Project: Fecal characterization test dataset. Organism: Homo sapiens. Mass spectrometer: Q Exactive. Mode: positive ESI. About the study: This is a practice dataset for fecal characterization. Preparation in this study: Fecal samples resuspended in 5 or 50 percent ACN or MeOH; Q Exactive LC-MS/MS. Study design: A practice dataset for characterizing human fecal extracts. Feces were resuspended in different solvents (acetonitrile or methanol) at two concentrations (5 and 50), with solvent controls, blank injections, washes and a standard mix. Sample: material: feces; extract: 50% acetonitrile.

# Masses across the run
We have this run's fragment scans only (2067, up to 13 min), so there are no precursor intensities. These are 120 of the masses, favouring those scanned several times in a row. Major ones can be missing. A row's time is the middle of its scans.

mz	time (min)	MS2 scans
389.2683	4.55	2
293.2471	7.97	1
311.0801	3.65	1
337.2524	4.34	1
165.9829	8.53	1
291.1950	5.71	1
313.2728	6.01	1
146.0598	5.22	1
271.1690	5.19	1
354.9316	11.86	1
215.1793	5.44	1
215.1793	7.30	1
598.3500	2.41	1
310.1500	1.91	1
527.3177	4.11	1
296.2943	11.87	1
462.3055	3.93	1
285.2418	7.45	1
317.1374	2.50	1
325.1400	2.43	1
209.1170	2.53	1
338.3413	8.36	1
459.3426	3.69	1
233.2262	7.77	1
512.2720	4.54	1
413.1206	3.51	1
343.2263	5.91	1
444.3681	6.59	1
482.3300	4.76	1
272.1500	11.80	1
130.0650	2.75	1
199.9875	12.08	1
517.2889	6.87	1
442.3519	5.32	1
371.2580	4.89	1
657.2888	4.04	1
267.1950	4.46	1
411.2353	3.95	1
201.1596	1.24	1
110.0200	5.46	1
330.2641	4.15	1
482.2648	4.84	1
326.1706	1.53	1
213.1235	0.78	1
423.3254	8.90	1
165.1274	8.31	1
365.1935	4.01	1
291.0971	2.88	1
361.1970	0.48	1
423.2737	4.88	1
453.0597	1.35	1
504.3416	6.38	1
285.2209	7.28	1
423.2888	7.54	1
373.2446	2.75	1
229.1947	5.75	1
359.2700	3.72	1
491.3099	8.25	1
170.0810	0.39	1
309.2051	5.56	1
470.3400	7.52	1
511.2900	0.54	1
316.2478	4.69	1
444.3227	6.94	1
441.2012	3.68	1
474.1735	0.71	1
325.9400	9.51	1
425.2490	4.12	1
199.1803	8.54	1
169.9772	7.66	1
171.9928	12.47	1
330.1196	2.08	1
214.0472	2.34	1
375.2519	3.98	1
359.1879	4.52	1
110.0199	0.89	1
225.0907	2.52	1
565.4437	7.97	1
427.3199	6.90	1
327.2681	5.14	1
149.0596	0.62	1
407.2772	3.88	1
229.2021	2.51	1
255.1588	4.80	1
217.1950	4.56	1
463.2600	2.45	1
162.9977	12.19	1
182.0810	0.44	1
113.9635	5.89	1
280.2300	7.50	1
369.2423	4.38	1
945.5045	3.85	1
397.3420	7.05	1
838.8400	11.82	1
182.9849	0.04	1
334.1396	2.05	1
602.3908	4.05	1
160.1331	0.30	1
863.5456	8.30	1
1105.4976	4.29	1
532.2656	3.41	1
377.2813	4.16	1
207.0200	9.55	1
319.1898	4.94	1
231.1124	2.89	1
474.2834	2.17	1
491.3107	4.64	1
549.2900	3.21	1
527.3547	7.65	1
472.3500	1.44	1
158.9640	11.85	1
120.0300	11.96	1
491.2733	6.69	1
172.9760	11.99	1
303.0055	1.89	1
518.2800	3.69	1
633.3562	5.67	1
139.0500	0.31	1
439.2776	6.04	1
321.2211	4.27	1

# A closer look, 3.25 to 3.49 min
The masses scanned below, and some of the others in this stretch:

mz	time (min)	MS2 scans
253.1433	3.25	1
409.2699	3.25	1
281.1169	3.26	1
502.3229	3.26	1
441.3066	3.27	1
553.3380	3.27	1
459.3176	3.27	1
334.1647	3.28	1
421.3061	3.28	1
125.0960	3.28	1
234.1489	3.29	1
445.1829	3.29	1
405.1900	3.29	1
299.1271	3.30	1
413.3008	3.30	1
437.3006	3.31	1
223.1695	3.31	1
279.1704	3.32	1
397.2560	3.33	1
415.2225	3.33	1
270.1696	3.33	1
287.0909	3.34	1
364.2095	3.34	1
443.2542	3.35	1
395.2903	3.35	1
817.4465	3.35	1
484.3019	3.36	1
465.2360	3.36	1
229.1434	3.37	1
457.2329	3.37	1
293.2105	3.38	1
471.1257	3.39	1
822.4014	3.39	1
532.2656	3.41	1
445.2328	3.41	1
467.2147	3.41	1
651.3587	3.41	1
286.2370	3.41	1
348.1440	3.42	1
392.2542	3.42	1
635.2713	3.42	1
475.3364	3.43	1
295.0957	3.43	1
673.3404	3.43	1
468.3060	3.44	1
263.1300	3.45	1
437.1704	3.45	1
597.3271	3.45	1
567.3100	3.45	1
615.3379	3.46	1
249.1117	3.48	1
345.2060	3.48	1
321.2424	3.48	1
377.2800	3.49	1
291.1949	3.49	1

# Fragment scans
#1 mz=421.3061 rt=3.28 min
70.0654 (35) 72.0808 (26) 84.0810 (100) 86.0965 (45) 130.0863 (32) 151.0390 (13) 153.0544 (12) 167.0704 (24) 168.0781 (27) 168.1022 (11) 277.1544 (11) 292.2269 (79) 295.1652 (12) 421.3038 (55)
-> Tentative composition C24H41N2O4+. This scan alone may not settle the call. Estimated probability 0.71.
Peak formulas, by exact mass:
- m/z 70.0654 C4H8N+
- m/z 72.0808 C4H10N+
- m/z 84.0810 C5H10N+
- m/z 86.0965 C5H12N+
- m/z 130.0863 C6H12NO2+
- m/z 151.0390 C8H7O3+
- m/z 153.0544 C8H9O3+
- m/z 167.0704 C9H11O3+
- m/z 168.0781 C9H12O3+•
- m/z 168.1022 C9H14NO2+
- m/z 277.1544 C15H21N2O3+ (C9H20O lost)
- m/z 292.2269 C18H30NO2+ (C6H11NO2 lost)
- m/z 295.1652 C15H23N2O4+ (C9H18 lost)
- m/z 421.3038 precursor

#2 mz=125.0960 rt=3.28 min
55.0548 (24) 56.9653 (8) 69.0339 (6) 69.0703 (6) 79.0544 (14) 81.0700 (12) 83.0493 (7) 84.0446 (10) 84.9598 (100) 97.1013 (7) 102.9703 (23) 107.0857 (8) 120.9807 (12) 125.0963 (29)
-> Ion C8H13O+, likely [M+H]+ of C8H12O; structure open. Much of the strong signal is not assigned to this ion.

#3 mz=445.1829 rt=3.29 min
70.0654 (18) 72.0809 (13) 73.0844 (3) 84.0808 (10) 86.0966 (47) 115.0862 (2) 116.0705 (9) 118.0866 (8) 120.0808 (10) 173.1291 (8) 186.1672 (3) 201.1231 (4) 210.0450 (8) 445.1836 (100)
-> Fragments with one fitting formula: 120.0808 C8H10N+, 118.0866 C5H12NO2+, 116.0705 C5H10NO2+, 115.0862 C5H11N2O+, 86.0966 C5H12N+, 84.0808 C5H10N+, 72.0809 C4H10N+, 70.0654 C4H8N+.

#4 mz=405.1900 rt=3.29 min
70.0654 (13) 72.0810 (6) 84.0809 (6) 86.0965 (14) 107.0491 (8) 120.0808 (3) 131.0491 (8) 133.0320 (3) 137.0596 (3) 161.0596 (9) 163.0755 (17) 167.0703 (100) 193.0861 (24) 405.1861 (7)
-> Fragments with one fitting formula: 107.0491 C7H7O+, 86.0965 C5H12N+, 84.0809 C5H10N+, 72.0810 C4H10N+, 70.0654 C4H8N+.

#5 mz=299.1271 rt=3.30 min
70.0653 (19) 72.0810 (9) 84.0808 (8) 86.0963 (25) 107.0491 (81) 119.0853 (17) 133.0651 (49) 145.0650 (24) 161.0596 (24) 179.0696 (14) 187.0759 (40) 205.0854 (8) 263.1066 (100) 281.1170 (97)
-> Precursor loses H2O to 281.1170, 2 H2O to 263.1066. Fragments with one fitting formula: 119.0853 C9H11+, 107.0491 C7H7O+, 86.0963 C5H12N+, 84.0808 C5H10N+, 72.0810 C4H10N+, 70.0653 C4H8N+.

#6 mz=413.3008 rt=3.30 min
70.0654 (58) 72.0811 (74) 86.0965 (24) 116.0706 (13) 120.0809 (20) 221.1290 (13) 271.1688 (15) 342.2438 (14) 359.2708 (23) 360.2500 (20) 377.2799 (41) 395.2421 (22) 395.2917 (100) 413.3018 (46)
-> Ion C22H41N2O5+, likely [M+H]+ of C22H40N2O5; structure open. Estimated probability 0.89.
Peak formulas, by exact mass:
- m/z 70.0654 C4H8N+
- m/z 72.0811 C4H10N+
- m/z 86.0965 C5H12N+
- m/z 116.0706 C5H10NO2+
- m/z 120.0809 C8H10N+
- m/z 221.1290 C12H17N2O2+
- m/z 342.2438 C22H32NO2+
- m/z 377.2799 C22H37N2O3+ (2 H2O lost)
- m/z 395.2917 C22H39N2O4+ (H2O lost)
- m/z 413.3018 precursor

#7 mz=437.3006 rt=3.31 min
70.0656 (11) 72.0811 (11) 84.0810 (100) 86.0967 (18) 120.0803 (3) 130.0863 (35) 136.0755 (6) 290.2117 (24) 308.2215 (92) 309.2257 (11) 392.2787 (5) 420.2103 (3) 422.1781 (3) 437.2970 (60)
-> Tentative formulas, best first: C24H41N2O5+, score 0.90. Top candidate: [M+H]+ of C24H40N2O5. If C24H41N2O5+: peaks explained: 392.2787 C23H38NO4+, 308.2215 C18H30NO3+, 290.2117 C18H28NO2+, 136.0755 C8H10NO+, 130.0863 C6H12NO2+, 86.0967 C5H12N+, 84.0810 C5H10N+, 72.0811 C4H10N+, 70.0656 C4H8N+.

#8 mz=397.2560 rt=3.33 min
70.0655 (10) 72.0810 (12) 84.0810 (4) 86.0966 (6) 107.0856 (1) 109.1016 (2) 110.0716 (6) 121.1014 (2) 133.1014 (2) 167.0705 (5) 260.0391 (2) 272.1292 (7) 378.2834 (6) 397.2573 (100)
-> Tentative composition C18H33N6O4+. The call may need more than this one scan. Estimated probability 0.58.
Peak formulas, by exact mass:
- m/z 70.0655 C4H8N+
- m/z 72.0810 C4H10N+
- m/z 84.0810 C5H10N+
- m/z 86.0966 C5H12N+
- m/z 107.0856 C8H11+
- m/z 109.1016 C8H13+
- m/z 110.0716 C5H8N3+
- m/z 121.1014 C9H13+
- m/z 133.1014 C10H13+
- m/z 167.0705 C9H11O3+
- m/z 397.2573 precursor

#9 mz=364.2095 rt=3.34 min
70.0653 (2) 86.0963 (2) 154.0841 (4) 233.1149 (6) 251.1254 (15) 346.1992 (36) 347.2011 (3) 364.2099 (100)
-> Ion C18H31NNaO5+, likely [M+Na]+ of C18H31NO5; structure open. Estimated probability 0.80.
Peak formulas, by exact mass:
- m/z 70.0653 C4H8N+
- m/z 86.0963 C5H12N+
- m/z 154.0841 C6H13NNaO2+
- m/z 233.1149 C12H18NaO3+ (C6H13NO2 lost)
- m/z 251.1254 C12H20NaO4+ (C6H11NO lost)
- m/z 346.1992 C18H29NNaO4+ (H2O lost)
- m/z 364.2099 precursor

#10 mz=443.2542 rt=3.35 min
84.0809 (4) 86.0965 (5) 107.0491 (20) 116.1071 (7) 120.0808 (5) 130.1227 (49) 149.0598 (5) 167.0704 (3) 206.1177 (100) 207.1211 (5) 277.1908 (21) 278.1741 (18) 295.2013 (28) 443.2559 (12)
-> Ion C25H35N2O5+, likely [M+H]+ of C25H34N2O5; structure open. Estimated probability 0.81.
Structure candidates for C25H34N2O5 [M+H]+, most likely first:
- O=C(CCc1ccc(O)cc1)NCCCN(CCCCO)C(=O)CCc1ccc(O)cc1 (in silico) (18%)
- not listed (82%)
Peak formulas, by exact mass:
- m/z 86.0965 C5H12N+
- m/z 107.0491 C7H7O+
- m/z 116.1071 C6H14NO+
- m/z 120.0808 C8H10N+
- m/z 130.1227 C7H16NO+
- m/z 149.0598 C9H9O2+
- m/z 206.1177 C12H16NO2+
- m/z 277.1908 C16H25N2O2+ (C9H10O3 lost)
- m/z 278.1741 C16H24NO3+ (C9H11NO2 lost)
- m/z 295.2013 C16H27N2O3+ (C9H8O2 lost)
- m/z 443.2559 precursor

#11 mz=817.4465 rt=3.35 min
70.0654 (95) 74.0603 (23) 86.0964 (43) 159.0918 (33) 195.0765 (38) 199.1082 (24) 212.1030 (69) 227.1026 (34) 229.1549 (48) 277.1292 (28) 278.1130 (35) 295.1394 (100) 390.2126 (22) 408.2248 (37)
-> Tentative composition C39H61N8O11+. Estimated probability 0.56.
Peak formulas, by exact mass:
- m/z 70.0654 C4H8N+
- m/z 74.0603 C3H8NO+
- m/z 86.0964 C5H12N+
- m/z 159.0918 C10H11N2+
- m/z 195.0765 C9H11N2O3+
- m/z 199.1082 C9H15N2O3+
- m/z 212.1030 C9H14N3O3+
- m/z 227.1026 C10H15N2O4+
- m/z 229.1549 C11H21N2O3+
- m/z 278.1130 C13H16N3O4+
- m/z 408.2248 C19H30N5O5+

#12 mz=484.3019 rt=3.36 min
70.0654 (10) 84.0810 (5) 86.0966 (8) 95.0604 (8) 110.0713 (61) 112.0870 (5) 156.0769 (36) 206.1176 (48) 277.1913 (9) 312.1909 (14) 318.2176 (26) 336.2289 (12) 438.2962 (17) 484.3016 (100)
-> Tentative composition C24H42N3O7+. This scan alone may not settle the call. Estimated probability 0.56.
Peak formulas, by exact mass:
- m/z 70.0654 C4H8N+
- m/z 84.0810 C5H10N+
- m/z 86.0966 C5H12N+
- m/z 95.0604 C5H7N2+
- m/z 110.0713 C5H8N3+
- m/z 112.0870 C5H10N3+
- m/z 156.0769 C6H10N3O2+
- m/z 206.1176 C12H16NO2+
- m/z 277.1913 C16H25N2O2+
- m/z 312.1909 C15H26N3O4+ (C9H16O3 lost)
- m/z 318.2176 C18H28N3O2+ (C6H14O5 lost)
- m/z 336.2289 C18H30N3O3+ (C6H12O4 lost)
- m/z 438.2962 C23H40N3O5+ (CH2O2 lost)
- m/z 484.3016 precursor

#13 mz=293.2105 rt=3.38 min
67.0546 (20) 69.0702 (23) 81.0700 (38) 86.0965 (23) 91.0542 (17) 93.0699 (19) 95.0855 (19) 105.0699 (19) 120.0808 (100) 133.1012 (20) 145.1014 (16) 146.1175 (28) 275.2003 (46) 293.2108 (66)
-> Precursor loses H2O to 275.2003. Fragments with one fitting formula: 145.1014 C11H13+, 133.1012 C10H13+, 105.0699 C8H9+, 95.0855 C7H11+, 93.0699 C7H9+, 91.0542 C7H7+, 86.0965 C5H12N+, 81.0700 C6H9+, 69.0702 C5H9+, 67.0546 C5H7+.

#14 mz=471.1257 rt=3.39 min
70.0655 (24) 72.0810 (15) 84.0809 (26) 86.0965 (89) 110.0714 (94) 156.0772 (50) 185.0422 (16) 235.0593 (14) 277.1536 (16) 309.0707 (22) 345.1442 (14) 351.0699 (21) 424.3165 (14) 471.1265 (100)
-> Fragments with one fitting formula: 110.0714 C5H8N3+, 86.0965 C5H12N+, 84.0809 C5H10N+, 72.0810 C4H10N+, 70.0655 C4H8N+.

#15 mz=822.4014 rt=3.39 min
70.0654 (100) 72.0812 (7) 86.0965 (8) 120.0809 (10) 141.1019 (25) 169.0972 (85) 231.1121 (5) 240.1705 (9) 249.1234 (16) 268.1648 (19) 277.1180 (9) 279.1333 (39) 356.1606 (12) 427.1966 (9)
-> Ion C41H56N7O11+, likely [M+H]+ of C41H55N7O11; structure open. Estimated probability 0.95. Likely class: Carboxylic acids and derivatives.
Peak formulas, by exact mass:
- m/z 70.0654 C4H8N+
- m/z 72.0812 C4H10N+
- m/z 86.0965 C5H12N+
- m/z 120.0809 C8H10N+
- m/z 141.1019 C7H13N2O+
- m/z 169.0972 C8H13N2O2+
- m/z 231.1121 C13H15N2O2+
- m/z 240.1705 C12H22N3O2+
- m/z 249.1234 C13H17N2O3+
- m/z 268.1648 C13H22N3O3+
- m/z 277.1180 C14H17N2O4+
- m/z 279.1333 C14H19N2O4+

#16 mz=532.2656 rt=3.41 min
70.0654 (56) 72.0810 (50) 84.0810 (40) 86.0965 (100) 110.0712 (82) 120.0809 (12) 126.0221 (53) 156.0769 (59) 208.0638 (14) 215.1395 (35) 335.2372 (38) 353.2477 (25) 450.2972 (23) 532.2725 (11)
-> Fragments with one fitting formula: 156.0769 C6H10N3O2+, 120.0809 C8H10N+, 110.0712 C5H8N3+, 86.0965 C5H12N+, 84.0810 C5H10N+, 72.0810 C4H10N+, 70.0654 C4H8N+.

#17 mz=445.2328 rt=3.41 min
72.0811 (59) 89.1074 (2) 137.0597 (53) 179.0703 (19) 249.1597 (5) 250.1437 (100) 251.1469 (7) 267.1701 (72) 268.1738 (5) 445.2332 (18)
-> [M+H]+ of C24H32N2O6; best candidate, uncertain: JBIR-94, COc1cc(CCC(=O)NCCCCNC(=O)CCc2ccc(O)c(OC)c2)ccc1O. Estimated probability 0.70. Likely class: Phenols.
Structure candidates for C24H32N2O6 [M+H]+, most likely first:
- JBIR-94, COc1cc(CCC(=O)NCCCCNC(=O)CCc2ccc(O)c(OC)c2)ccc1O (70%)
- not listed (30%)
Peak formulas, by exact mass:
- m/z 72.0811 C4H10N+
- m/z 137.0597 C8H9O2+
- m/z 179.0703 C10H11O3+
- m/z 249.1597 C14H21N2O2+ (C10H12O4 lost)
- m/z 250.1437 C14H20NO3+ (C10H13NO3 lost)
- m/z 267.1701 C14H23N2O3+ (C10H10O3 lost)
- m/z 445.2332 precursor

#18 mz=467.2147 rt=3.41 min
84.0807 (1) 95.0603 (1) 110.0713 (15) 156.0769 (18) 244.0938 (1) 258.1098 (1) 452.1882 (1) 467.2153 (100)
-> Comes out with scan 17, and the two masses fit one molecule, C24H32N2O6, as [M+H]+ there and [M+Na]+ here. The ion is then C24H32N2NaO6+.

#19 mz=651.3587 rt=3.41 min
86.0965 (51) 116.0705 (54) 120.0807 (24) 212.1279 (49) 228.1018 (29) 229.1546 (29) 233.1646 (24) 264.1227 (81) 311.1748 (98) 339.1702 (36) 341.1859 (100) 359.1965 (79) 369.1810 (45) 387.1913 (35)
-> Tentative composition C32H51N4O10+. Estimated probability 0.64.
Peak formulas, by exact mass:
- m/z 86.0965 C5H12N+
- m/z 116.0705 C5H10NO2+
- m/z 120.0807 C8H10N+
- m/z 212.1279 C11H18NO3+
- m/z 228.1018 C14H14NO2+
- m/z 229.1546 C11H21N2O3+
- m/z 233.1646 C14H21N2O+
- m/z 264.1227 C14H18NO4+
- m/z 311.1748 C19H23N2O2+
- m/z 339.1702 C20H23N2O3+
- m/z 341.1859 C20H25N2O3+
- m/z 359.1965 C20H27N2O4+
- m/z 369.1810 C21H25N2O4+
- m/z 387.1913 C21H27N2O5+

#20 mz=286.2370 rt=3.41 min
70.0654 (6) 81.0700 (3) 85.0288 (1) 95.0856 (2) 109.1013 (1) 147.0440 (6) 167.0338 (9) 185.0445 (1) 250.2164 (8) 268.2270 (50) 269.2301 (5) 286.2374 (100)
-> Ion C16H32NO3+, likely [M+H]+ of C16H31NO3; structure open. Estimated probability 0.83.
Structure candidates for C16H31NO3 [M+H]+, most likely first:
- CC1NC(CCCCCCCCCC(=O)O)CCC1O (in silico) (13%)
- not listed (87%)
Peak formulas, by exact mass:
- m/z 70.0654 C4H8N+
- m/z 81.0700 C6H9+
- m/z 95.0856 C7H11+ (C9H21NO3 lost)
- m/z 250.2164 C16H28NO+ (2 H2O lost)
- m/z 268.2270 C16H30NO2+ (H2O lost)
- m/z 286.2374 precursor

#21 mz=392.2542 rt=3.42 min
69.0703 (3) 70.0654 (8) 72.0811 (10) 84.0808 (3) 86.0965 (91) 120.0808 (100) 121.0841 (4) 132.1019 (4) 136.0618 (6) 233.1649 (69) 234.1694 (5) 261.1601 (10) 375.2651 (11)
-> Tentatively Phe-Leu-Ile, CCC(C)C(NC(=O)C(CC(C)C)NC(=O)C(N)Cc1ccccc1)C(=O)O or a related isomer (C21H33N3O4, [M+H]+). Estimated probability 0.52. Likely class: Polypeptides.
Peak formulas, by exact mass:
- m/z 70.0654 C4H8N+
- m/z 72.0811 C4H10N+
- m/z 86.0965 C5H12N+
- m/z 120.0808 C8H10N+
- m/z 233.1649 C14H21N2O+ (C7H13NO3 lost)
- m/z 261.1601 C15H21N2O2+ (C6H13NO2 lost)

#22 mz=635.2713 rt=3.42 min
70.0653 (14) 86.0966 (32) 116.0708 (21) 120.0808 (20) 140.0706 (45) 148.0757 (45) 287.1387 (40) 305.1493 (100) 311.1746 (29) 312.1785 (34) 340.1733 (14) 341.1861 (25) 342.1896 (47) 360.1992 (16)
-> Fragments with one fitting formula: 140.0706 C7H10NO2+, 120.0808 C8H10N+, 116.0708 C5H10NO2+, 86.0966 C5H12N+, 70.0653 C4H8N+.

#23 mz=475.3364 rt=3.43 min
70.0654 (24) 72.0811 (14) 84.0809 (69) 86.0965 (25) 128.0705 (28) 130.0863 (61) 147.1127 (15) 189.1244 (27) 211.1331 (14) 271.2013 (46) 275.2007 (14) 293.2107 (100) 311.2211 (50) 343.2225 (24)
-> Tentative composition C24H47N2O7+. Estimated probability 0.59.
Peak formulas, by exact mass:
- m/z 70.0654 C4H8N+
- m/z 72.0811 C4H10N+
- m/z 84.0809 C5H10N+
- m/z 86.0965 C5H12N+
- m/z 128.0705 C6H10NO2+
- m/z 130.0863 C6H12NO2+
- m/z 147.1127 C6H15N2O2+
- m/z 211.1331 C12H19O3+
- m/z 271.2013 C14H27N2O3+
- m/z 311.2211 C18H31O4+ (C6H16N2O3 lost)
- m/z 343.2225 C17H31N2O5+ (C7H16O2 lost)

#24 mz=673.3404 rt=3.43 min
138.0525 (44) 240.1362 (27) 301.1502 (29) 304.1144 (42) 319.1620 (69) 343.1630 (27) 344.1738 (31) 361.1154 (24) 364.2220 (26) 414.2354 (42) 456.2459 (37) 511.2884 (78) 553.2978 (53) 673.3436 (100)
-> Ion C32H50N4NaO10+, likely [M+Na]+ of C32H50N4O10; structure open. Estimated probability 0.88. Likely class: Carboxylic acids and derivatives.
Structure candidates for C32H50N4O10 [M+Na]+, most likely first:
- CC(C)CC(NC(=O)C(Cc1ccccc1)NCC(=O)C(O)C(O)C(O)CO)C(=O)NC(CC(C)C)C(=O)N1CCCC1C(=O)O (in silico) (6%)
- CCC(C)C(NC(=O)C(Cc1ccccc1)NCC(=O)C(O)C(O)C(O)CO)C(=O)NC(CC(C)C)C(=O)N1CCCC1C(=O)O (in silico) (3%)
- CCC(C)C(NC(=O)C(CC(C)C)NC(=O)C(Cc1ccccc1)NCC(=O)C(O)C(O)C(O)CO)C(=O)N1CCCC1C(=O)O (in silico) (3%)
- not listed (88%)
Peak formulas, by exact mass:
- m/z 138.0525 C5H9NNaO2+
- m/z 240.1362 C14H19NNaO+
- m/z 343.1630 C17H24N2NaO4+
- m/z 344.1738 C20H23N3NaO+
- m/z 414.2354 C21H33N3NaO4+
- m/z 456.2459 C23H35N3NaO5+
- m/z 511.2884 C26H40N4NaO5+ (C6H10O5 lost)
- m/z 673.3436 precursor

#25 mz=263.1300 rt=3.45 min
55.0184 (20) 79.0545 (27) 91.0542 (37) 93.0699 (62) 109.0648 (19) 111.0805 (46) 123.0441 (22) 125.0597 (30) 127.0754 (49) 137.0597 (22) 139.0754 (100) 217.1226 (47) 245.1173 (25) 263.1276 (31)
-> Fragments with one fitting formula: 127.0754 C7H11O2+, 111.0805 C7H11O+, 93.0699 C7H9+, 91.0542 C7H7+, 79.0545 C6H7+, 55.0184 C3H3O+.

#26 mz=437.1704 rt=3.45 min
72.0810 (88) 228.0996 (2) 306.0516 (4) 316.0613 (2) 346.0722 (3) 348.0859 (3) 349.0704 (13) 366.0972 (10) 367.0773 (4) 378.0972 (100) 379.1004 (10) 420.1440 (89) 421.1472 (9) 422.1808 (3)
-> Tentative composition C24H25N2O6+. Estimated probability 0.82.
Peak formulas, by exact mass:
- m/z 72.0810 C4H10N+
- m/z 349.0704 C20H13O6+ (C4H12N2 lost)
- m/z 366.0972 C20H16NO6+ (C4H9N lost)
- m/z 378.0972 C21H16NO6+ (C3H9N lost)
- m/z 420.1440 C24H22NO6+ (NH3 lost)

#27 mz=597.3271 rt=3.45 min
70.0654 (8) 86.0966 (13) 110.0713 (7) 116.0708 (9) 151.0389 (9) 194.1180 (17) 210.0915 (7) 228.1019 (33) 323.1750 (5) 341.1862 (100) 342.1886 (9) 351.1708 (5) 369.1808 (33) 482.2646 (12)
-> Fragments with one fitting formula: 116.0708 C5H10NO2+, 110.0713 C5H8N3+, 86.0966 C5H12N+, 70.0654 C4H8N+. Tentative formulas, best first: C32H45N4O7+, score 0.18.

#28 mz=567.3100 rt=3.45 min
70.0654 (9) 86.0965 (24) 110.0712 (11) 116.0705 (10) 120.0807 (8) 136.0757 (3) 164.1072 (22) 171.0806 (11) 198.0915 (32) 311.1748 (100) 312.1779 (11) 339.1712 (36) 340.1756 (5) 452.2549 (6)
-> Fragments with one fitting formula: 164.1072 C10H14NO+, 120.0807 C8H10N+, 116.0705 C5H10NO2+, 110.0712 C5H8N3+, 86.0965 C5H12N+, 70.0654 C4H8N+. Tentative formulas, best first: C30H43N6O3S+, score 0.08.

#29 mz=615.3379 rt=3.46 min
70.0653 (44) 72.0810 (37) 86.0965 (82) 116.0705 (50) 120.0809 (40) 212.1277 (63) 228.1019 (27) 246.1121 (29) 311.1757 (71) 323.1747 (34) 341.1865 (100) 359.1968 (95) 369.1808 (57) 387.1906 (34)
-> Fragments with one fitting formula: 120.0809 C8H10N+, 116.0705 C5H10NO2+, 86.0965 C5H12N+, 72.0810 C4H10N+, 70.0653 C4H8N+. Tentative formulas, best first: C32H47N4O8+, score 0.18.

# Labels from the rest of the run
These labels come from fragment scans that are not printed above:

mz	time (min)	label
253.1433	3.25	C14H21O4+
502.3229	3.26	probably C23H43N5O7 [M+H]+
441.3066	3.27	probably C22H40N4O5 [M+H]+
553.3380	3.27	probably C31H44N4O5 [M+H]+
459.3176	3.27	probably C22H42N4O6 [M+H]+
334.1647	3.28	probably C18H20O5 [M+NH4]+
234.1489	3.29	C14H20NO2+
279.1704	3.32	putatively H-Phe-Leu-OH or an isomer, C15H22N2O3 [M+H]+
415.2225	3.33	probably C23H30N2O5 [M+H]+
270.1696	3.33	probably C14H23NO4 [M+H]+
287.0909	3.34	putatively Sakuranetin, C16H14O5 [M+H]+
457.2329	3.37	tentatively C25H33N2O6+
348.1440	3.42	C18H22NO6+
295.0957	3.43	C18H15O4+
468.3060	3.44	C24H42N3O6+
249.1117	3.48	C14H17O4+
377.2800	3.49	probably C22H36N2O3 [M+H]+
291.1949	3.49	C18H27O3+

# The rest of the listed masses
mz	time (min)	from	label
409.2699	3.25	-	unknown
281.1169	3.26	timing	probably [M+H-2H2O]+ of the molecule that gives 334.1647 (C18H20O5)
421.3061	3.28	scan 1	tentatively C24H41N2O4+
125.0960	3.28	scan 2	probably C8H12O [M+H]+ (the spectrum may be mixed)
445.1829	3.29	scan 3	unknown
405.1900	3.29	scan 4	unknown
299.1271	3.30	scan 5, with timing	probably [M+H-H2O]+ of the molecule that gives 334.1647 (C18H20O5)
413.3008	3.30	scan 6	probably C22H40N2O5 [M+H]+
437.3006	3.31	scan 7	unknown
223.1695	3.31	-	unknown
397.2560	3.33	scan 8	tentatively C18H33N6O4+
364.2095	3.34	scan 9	probably C18H31NO5 [M+Na]+
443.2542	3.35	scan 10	probably C25H34N2O5 [M+H]+
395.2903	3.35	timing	probably [M+H-H2O]+ of the molecule that gives 413.3008 (C22H40N2O5)
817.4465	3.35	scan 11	tentatively C39H61N8O11+
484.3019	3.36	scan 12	tentatively C24H42N3O7+
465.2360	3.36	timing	probably [M+Na]+ of the molecule that gives 443.2542 (C25H34N2O5)
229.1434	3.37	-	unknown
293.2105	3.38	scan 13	unknown
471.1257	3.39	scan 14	unknown
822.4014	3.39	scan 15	probably C41H55N7O11 [M+H]+
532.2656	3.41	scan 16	unknown
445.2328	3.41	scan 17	tentatively JBIR-94, C24H32N2O6 [M+H]+
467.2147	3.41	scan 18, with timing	probably [M+Na]+ of the molecule that gives 445.2328 (tentatively JBIR-94)
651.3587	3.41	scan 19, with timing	probably [M+H]+ of the molecule that gives 673.3404 (C32H50N4O10)
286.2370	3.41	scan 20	probably C16H31NO3 [M+H]+
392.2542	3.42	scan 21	tentatively Phe-Leu-Ile or an isomer, C21H33N3O4 [M+H]+
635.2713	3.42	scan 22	unknown
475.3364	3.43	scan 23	tentatively C24H47N2O7+
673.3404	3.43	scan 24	probably C32H50N4O10 [M+Na]+
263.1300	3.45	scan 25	unknown
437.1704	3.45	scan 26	tentatively C24H25N2O6+
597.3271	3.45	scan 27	unknown
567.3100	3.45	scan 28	unknown
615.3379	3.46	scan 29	unknown
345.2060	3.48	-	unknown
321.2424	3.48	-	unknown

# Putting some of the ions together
- At 3.28 min, 3 masses probably come from one molecule, C18H20O5: 334.1647 [M+NH4]+, 299.1271 [M+H-H2O]+ and 281.1169 [M+H-2H2O]+.
- At 3.30 min, 2 masses probably come from one molecule, C22H40N2O5: 413.3008 [M+H]+ and 395.2903 [M+H-H2O]+.
- At 3.35 min, 2 masses probably come from one molecule, C25H34N2O5: 443.2542 [M+H]+ and 465.2360 [M+Na]+.
- At 3.41 min, 2 masses probably come from one molecule, tentatively JBIR-94 (C24H32N2O6): 445.2328 [M+H]+ and 467.2147 [M+Na]+.
- At 3.43 min, 2 masses probably come from one molecule, C32H50N4O10: 673.3404 [M+Na]+ and 651.3587 [M+H]+.